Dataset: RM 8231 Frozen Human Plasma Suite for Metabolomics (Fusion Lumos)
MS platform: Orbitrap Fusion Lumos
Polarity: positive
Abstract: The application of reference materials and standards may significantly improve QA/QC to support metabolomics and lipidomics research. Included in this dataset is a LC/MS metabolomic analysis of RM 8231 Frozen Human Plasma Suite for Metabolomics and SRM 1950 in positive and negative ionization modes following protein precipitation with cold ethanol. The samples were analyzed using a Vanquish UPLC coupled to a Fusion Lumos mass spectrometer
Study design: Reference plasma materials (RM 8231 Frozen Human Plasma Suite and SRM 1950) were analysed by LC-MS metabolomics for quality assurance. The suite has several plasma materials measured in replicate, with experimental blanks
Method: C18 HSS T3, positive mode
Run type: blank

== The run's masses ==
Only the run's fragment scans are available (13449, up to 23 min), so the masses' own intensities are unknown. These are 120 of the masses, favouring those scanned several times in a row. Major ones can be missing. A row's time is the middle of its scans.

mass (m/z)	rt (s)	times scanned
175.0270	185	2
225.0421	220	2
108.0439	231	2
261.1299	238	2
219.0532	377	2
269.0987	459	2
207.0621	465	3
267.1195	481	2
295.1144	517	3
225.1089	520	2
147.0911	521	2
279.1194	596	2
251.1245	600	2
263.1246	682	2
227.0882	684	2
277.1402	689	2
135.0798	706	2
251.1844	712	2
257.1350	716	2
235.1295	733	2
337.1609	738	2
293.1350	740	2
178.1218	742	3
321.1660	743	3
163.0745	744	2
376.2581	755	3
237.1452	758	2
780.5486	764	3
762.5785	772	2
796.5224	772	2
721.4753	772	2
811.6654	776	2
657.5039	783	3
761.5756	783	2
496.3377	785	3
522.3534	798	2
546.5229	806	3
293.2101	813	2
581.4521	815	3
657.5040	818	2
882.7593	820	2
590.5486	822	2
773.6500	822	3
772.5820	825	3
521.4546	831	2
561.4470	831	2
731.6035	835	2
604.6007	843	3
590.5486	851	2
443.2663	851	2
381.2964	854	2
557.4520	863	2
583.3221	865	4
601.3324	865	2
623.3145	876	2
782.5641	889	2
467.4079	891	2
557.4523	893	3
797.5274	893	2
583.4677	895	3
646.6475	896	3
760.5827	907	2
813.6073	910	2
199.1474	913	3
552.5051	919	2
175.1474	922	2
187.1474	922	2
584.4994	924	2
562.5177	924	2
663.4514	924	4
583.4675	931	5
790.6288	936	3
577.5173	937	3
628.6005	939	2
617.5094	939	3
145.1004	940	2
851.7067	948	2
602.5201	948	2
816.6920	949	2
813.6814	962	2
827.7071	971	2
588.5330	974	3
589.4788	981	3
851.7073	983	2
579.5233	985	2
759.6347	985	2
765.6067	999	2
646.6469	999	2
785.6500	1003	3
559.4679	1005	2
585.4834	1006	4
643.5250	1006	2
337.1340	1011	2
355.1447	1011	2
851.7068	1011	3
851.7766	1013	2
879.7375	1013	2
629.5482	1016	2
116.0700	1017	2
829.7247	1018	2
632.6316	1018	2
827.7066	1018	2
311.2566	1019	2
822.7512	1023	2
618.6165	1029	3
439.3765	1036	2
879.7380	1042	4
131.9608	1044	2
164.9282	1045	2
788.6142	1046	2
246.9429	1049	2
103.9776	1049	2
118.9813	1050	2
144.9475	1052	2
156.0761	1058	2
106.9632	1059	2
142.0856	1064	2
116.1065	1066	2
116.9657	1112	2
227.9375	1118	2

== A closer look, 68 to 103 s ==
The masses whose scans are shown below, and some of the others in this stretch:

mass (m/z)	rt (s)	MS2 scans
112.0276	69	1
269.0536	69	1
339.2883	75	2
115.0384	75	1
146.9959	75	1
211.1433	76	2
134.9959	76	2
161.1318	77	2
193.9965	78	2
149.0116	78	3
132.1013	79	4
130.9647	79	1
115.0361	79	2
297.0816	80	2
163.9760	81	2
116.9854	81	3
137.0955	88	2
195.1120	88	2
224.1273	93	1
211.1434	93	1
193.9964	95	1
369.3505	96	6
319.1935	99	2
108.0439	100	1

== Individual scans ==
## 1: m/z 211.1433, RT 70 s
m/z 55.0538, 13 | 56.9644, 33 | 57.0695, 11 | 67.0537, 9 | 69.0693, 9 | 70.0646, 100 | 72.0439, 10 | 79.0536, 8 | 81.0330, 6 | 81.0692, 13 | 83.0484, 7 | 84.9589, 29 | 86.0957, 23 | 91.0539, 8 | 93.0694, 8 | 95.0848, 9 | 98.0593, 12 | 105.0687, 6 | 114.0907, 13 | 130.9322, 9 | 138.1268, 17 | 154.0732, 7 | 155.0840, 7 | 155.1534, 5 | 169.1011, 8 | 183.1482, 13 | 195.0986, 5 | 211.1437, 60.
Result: [M+H]+ of C11H18N2O2; probably Cyclo(proline-leucine), CC(C)CC1NC(=O)C2CCCN2C1=O or a near isomer. Likely class: Carboxylic acids and derivatives.
Chance of each structure for C11H18N2O2 [M+H]+: Cyclo(proline-leucine), CC(C)CC1NC(=O)C2CCCN2C1=O: 37%; none of these: 63%
Peaks: 55.0538 C4H7+ (loss of C7H12N2O2); 57.0695 C4H9+ (loss of C7H10N2O2); 67.0537 C5H7+ (loss of C6H12N2O2); 69.0693 C5H9+ (loss of C6H10N2O2); 70.0646 C4H8N+ (loss of C7H11NO2); 72.0439 C3H6NO+ (loss of C8H13NO); 79.0536 C6H7+ (loss of C5H12N2O2); 81.0330 C5H5O+ (loss of C6H14N2O); 81.0692 C6H9+ (loss of C5H10N2O2); 83.0484 C5H7O+ (loss of C6H12N2O); 86.0957 C5H12N+ (loss of C6H7NO2); 91.0539 C7H7+ (loss of C4H12N2O2); 93.0694 C7H9+ (loss of C4H10N2O2); 95.0848 C7H11+ (loss of C4H8N2O2); 98.0593 C5H8NO+ (loss of C6H11NO); 105.0687 C8H9+ (loss of C3H10N2O2); 114.0907 C6H12NO+ (loss of C5H7NO); 138.1268 C9H16N+ (loss of C2H3NO2); 155.1534 C9H19N2+ (loss of C2O2); 183.1482 C10H19N2O+ (loss of CO); 211.1437 C11H19N2O2+ (precursor)

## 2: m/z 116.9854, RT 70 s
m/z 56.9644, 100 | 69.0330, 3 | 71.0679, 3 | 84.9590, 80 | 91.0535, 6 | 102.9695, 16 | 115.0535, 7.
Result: Likely inorganic or metal-containing ion.

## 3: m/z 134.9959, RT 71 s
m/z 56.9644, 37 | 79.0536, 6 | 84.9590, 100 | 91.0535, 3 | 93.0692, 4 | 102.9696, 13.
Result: Probably not a sample metabolite as such: calcium adduct ion, CaC2H7O4+.

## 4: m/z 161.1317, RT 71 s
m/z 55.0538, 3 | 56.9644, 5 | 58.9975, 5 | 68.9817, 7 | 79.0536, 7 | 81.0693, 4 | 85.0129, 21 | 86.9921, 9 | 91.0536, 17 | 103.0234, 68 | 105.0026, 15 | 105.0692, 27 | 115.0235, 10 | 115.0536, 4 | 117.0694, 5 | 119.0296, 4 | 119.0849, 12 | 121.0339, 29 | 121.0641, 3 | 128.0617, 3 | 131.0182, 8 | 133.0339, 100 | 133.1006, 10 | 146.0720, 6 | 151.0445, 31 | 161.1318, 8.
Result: Composition C12H17+; not identified further. A better scan would help confirm this. Some main peaks are unassigned, so the spectrum may be mixed.

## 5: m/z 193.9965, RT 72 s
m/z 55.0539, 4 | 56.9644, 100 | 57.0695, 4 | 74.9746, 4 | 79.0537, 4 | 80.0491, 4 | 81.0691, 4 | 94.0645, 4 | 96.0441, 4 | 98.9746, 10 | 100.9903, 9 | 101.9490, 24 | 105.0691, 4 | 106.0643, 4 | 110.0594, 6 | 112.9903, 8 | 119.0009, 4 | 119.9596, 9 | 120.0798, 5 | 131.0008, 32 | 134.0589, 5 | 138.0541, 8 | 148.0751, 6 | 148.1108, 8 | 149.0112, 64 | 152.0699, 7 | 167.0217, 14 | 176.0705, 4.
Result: Probably not a sample metabolite as such: calcium adduct ion, CaC3H8NO6+.

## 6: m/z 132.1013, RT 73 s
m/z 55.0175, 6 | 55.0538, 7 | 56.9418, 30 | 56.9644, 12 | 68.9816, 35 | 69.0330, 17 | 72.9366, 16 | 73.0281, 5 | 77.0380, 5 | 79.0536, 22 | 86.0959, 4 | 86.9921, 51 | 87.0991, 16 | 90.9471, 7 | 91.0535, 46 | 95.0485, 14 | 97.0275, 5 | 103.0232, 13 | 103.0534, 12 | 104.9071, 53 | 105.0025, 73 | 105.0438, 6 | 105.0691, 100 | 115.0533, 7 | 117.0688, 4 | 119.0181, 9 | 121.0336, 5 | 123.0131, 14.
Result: Composition C6H14NO2+; not identified further. A better scan would help confirm this. Some main peaks are unassigned, so the spectrum may be mixed.

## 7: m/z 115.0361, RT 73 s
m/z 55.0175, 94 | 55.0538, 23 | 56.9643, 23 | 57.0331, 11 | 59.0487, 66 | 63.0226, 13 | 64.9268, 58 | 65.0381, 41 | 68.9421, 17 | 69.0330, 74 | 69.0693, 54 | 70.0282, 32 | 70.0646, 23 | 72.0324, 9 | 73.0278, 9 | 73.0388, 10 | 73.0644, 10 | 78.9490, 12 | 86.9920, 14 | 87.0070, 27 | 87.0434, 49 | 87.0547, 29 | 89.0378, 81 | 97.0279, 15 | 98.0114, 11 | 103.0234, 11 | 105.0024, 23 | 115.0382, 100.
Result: Low-mass fragments fit 73.0388 C2H5N2O+, 73.0278 C3H5O2+, 70.0282 C3H4NO+, 59.0487 C3H7O+.

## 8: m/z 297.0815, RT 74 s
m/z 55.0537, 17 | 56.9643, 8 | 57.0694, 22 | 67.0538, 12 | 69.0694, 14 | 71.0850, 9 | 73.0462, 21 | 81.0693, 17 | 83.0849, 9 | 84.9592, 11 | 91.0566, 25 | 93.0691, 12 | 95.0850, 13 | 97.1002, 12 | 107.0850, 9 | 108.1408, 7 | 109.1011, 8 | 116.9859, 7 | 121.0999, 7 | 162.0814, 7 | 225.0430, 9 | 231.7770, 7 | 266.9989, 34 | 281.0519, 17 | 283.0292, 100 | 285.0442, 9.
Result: Likely siloxane background ion. A better scan would help confirm this.

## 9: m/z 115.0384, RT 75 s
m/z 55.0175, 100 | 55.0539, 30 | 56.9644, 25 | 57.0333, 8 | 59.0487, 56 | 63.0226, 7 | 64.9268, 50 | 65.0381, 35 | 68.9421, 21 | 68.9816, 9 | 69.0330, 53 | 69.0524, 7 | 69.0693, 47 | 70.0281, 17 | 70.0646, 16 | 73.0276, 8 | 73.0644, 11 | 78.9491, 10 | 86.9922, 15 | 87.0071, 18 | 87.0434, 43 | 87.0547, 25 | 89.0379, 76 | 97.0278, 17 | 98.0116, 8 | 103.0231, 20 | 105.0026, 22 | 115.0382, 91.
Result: Precursor loses CO to 87.0434, C2H4 to 87.0071, CH2O2 to 69.0330, C2H4O2 to 55.0175. Low-mass fragments fit 97.0278 C5H5O2+, 87.0434 C4H7O2+, 87.0071 C3H3O3+, 73.0276 C3H5O2+, 70.0281 C3H4NO+, 69.0330 C4H5O+, 65.0381 C5H5+, 63.0226 C5H3+, 59.0487 C3H7O+, 57.0333 C3H5O+, 55.0539 C4H7+, 55.0175 C3H3O+.

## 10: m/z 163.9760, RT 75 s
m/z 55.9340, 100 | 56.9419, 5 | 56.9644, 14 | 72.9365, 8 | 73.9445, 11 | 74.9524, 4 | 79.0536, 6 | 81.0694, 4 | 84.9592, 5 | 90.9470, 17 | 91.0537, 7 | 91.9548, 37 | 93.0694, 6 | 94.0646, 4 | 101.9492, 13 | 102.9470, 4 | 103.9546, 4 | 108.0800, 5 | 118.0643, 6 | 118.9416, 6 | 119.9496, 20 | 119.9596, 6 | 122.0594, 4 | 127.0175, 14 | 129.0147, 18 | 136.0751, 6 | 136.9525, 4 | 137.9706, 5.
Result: Probably not a sample metabolite as such: iron adduct ion, FeC3H8O4+.

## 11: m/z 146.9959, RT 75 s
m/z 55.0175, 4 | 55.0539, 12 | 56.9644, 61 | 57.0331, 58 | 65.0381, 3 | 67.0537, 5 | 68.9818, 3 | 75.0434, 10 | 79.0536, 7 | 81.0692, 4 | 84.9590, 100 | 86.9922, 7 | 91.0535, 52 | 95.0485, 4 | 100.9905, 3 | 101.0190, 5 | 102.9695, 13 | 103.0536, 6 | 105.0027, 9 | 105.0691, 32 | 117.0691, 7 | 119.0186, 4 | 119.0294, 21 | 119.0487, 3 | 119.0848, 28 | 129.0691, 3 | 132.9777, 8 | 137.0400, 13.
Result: Likely metal adduct ion.

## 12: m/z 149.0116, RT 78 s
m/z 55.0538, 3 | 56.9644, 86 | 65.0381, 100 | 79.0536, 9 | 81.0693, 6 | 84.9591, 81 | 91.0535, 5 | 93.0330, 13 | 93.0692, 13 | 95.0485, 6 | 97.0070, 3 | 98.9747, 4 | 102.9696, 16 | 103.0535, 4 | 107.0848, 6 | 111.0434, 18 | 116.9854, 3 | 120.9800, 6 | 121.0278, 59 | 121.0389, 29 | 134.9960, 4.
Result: Precursor loses C2H6O to 102.9696.

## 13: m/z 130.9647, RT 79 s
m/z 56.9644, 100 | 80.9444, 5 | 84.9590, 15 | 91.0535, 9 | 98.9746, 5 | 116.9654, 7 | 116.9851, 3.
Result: Precursor loses CH2O2 to 84.9590, C2H2O3 to 56.9644.

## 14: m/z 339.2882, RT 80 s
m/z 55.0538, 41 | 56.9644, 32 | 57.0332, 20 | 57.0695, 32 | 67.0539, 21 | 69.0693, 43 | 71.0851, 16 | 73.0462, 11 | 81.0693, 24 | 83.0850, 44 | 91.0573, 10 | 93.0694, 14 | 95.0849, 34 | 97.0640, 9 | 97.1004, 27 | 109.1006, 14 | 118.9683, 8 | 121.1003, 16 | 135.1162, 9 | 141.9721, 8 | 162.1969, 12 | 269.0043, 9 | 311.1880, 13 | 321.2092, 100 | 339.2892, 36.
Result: Composition C21H39O3+; not identified further. Likely class: Glycerolipids.
Peaks: 55.0538 C4H7+; 57.0332 C3H5O+; 57.0695 C4H9+; 67.0539 C5H7+; 69.0693 C5H9+; 71.0851 C5H11+; 81.0693 C6H9+; 83.0850 C6H11+; 93.0694 C7H9+; 95.0849 C7H11+; 97.0640 C6H9O+; 97.1004 C7H13+; 109.1006 C8H13+; 121.1003 C9H13+; 135.1162 C10H15+; 339.2892 C21H39O3+ (precursor)

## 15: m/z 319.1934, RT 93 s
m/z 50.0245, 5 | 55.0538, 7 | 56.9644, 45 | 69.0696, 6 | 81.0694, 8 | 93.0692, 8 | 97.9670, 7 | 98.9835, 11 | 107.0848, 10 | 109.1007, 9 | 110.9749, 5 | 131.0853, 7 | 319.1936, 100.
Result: Low-mass fragments fit 109.1007 C8H13+, 107.0848 C8H11+, 93.0692 C7H9+, 81.0694 C6H9+, 69.0696 C5H9+, 55.0538 C4H7+.

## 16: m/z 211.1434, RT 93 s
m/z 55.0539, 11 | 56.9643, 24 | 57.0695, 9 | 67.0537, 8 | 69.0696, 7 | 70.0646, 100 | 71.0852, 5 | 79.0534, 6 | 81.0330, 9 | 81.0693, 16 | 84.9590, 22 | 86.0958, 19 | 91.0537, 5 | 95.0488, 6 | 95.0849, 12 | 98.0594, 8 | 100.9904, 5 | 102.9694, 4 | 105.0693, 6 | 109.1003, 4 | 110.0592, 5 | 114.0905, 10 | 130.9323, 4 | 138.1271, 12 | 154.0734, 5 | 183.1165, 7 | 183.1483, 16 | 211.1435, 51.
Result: [M+H]+ of C11H18N2O2; probably Cyclo(proline-leucine), CC(C)CC1NC(=O)C2CCCN2C1=O or a near isomer. Likely class: Carboxylic acids and derivatives.
Chance of each structure for C11H18N2O2 [M+H]+: Cyclo(proline-leucine), CC(C)CC1NC(=O)C2CCCN2C1=O: 37%; none of these: 63%
Peaks: 55.0539 C4H7+ (loss of C7H12N2O2); 57.0695 C4H9+ (loss of C7H10N2O2); 67.0537 C5H7+ (loss of C6H12N2O2); 69.0696 C5H9+ (loss of C6H10N2O2); 70.0646 C4H8N+ (loss of C7H11NO2); 71.0852 C5H11+ (loss of C6H8N2O2); 79.0534 C6H7+ (loss of C5H12N2O2); 81.0330 C5H5O+ (loss of C6H14N2O); 81.0693 C6H9+ (loss of C5H10N2O2); 86.0958 C5H12N+ (loss of C6H7NO2); 91.0537 C7H7+ (loss of C4H12N2O2); 95.0488 C6H7O+ (loss of C5H12N2O); 95.0849 C7H11+ (loss of C4H8N2O2); 98.0594 C5H8NO+ (loss of C6H11NO); 105.0693 C8H9+ (loss of C3H10N2O2); 109.1003 C8H13+ (loss of C3H6N2O2); 110.0592 C6H8NO+ (loss of C5H11NO); 114.0905 C6H12NO+ (loss of C5H7NO); 138.1271 C9H16N+ (loss of C2H3NO2); 183.1483 C10H19N2O+ (loss of CO); 211.1435 C11H19N2O2+ (precursor)

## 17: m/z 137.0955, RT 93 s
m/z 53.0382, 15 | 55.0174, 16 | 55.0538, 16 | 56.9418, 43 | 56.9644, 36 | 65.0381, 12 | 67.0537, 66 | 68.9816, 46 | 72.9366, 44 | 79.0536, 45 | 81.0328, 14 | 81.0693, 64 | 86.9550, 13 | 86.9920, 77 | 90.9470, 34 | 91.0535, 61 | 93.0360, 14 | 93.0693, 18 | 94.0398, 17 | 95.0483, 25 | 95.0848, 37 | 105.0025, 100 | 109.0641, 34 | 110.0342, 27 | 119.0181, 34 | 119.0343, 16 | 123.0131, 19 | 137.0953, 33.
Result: Best ion formula, uncertain: C9H13O+.

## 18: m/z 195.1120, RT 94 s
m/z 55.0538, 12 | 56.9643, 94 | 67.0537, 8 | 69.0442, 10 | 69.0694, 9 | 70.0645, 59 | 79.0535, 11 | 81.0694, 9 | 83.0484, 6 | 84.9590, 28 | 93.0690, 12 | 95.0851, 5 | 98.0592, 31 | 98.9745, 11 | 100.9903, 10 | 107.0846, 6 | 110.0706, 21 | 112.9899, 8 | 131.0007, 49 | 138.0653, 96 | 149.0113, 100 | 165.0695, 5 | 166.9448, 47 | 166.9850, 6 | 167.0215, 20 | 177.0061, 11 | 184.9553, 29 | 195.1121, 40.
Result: Best ion formula, uncertain: C10H15N2O2+. Some main peaks are unassigned, so the spectrum may be mixed.

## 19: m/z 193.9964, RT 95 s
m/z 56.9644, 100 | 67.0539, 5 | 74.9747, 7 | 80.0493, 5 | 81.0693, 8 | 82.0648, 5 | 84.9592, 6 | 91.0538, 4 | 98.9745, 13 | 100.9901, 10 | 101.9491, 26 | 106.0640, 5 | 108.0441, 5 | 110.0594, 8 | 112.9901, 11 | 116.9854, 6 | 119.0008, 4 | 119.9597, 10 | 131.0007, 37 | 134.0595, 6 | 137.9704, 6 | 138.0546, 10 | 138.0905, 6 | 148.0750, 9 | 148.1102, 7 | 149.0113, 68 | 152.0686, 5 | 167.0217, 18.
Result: Probably not a sample metabolite as such: calcium adduct ion, CaC3H8NO6+.

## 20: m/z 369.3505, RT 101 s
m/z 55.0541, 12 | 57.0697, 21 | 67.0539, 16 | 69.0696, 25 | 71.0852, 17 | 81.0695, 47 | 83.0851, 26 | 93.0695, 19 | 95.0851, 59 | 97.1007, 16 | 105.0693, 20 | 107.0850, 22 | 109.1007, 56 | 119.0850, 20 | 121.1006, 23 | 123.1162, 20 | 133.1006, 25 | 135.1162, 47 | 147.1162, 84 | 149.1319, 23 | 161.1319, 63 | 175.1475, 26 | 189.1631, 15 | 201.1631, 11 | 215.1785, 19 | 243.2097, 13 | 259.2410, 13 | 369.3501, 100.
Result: Composition C27H45+; not identified further. Likely class: Steroids and steroid derivatives.
Peaks: 55.0541 C4H7+; 57.0697 C4H9+; 67.0539 C5H7+; 69.0696 C5H9+; 71.0852 C5H11+; 81.0695 C6H9+; 83.0851 C6H11+; 93.0695 C7H9+; 95.0851 C7H11+; 97.1007 C7H13+; 105.0693 C8H9+; 107.0850 C8H11+; 109.1007 C8H13+; 119.0850 C9H11+; 121.1006 C9H13+; 123.1162 C9H15+; 133.1006 C10H13+; 135.1162 C10H15+; 147.1162 C11H15+; 149.1319 C11H17+; 161.1319 C12H17+; 175.1475 C13H19+ (loss of C14H26); 189.1631 C14H21+ (loss of C13H24); 201.1631 C15H21+ (loss of C12H24); 215.1785 C16H23+ (loss of C11H22); 243.2097 C18H27+ (loss of C9H18); 259.2410 C19H31+ (loss of C8H14); 369.3501 C27H45+ (precursor)

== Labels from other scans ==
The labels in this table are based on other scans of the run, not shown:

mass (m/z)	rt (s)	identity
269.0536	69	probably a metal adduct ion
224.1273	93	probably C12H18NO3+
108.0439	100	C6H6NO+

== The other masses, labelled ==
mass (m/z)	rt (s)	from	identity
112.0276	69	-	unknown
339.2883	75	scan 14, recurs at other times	C21H39O3+ (perhaps background, or a peak's tail)
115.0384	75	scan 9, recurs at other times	unknown (perhaps background, or a peak's tail)
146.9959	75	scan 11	probably a metal adduct ion
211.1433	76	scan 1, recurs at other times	likely Cyclo(proline-leucine) or an isomer, C11H18N2O2 [M+H]+ (perhaps background, or a peak's tail)
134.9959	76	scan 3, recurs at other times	probably a calcium adduct ion (perhaps background, or a peak's tail)
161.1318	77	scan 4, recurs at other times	probably C12H17+ (the spectrum may be mixed) (perhaps background, or a peak's tail)
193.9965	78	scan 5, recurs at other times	probably a calcium adduct ion (perhaps background, or a peak's tail)
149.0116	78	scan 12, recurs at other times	unknown (perhaps background, or a peak's tail)
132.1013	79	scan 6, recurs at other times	probably C6H14NO2+ (the spectrum may be mixed) (perhaps background, or a peak's tail)
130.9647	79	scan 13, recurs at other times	unknown (perhaps background, or a peak's tail)
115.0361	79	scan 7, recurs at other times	unknown (perhaps background, or a peak's tail)
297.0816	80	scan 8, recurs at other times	probably a siloxane background ion (perhaps background, or a peak's tail)
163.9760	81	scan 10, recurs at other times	probably an iron adduct ion (perhaps background, or a peak's tail)
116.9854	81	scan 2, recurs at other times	probably an inorganic or metal-containing ion (perhaps background, or a peak's tail)
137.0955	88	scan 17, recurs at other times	tentatively C9H13O+ (perhaps background, or a peak's tail)
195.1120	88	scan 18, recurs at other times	tentatively C10H15N2O2+ (the spectrum may be mixed) (perhaps background, or a peak's tail)
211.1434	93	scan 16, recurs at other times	likely Cyclo(proline-leucine) or an isomer, C11H18N2O2 [M+H]+ (perhaps background, or a peak's tail)
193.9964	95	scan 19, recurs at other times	probably a calcium adduct ion (perhaps background, or a peak's tail)
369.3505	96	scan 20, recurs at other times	C27H45+ (perhaps background, or a peak's tail)
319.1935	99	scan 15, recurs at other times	unknown (perhaps background, or a peak's tail)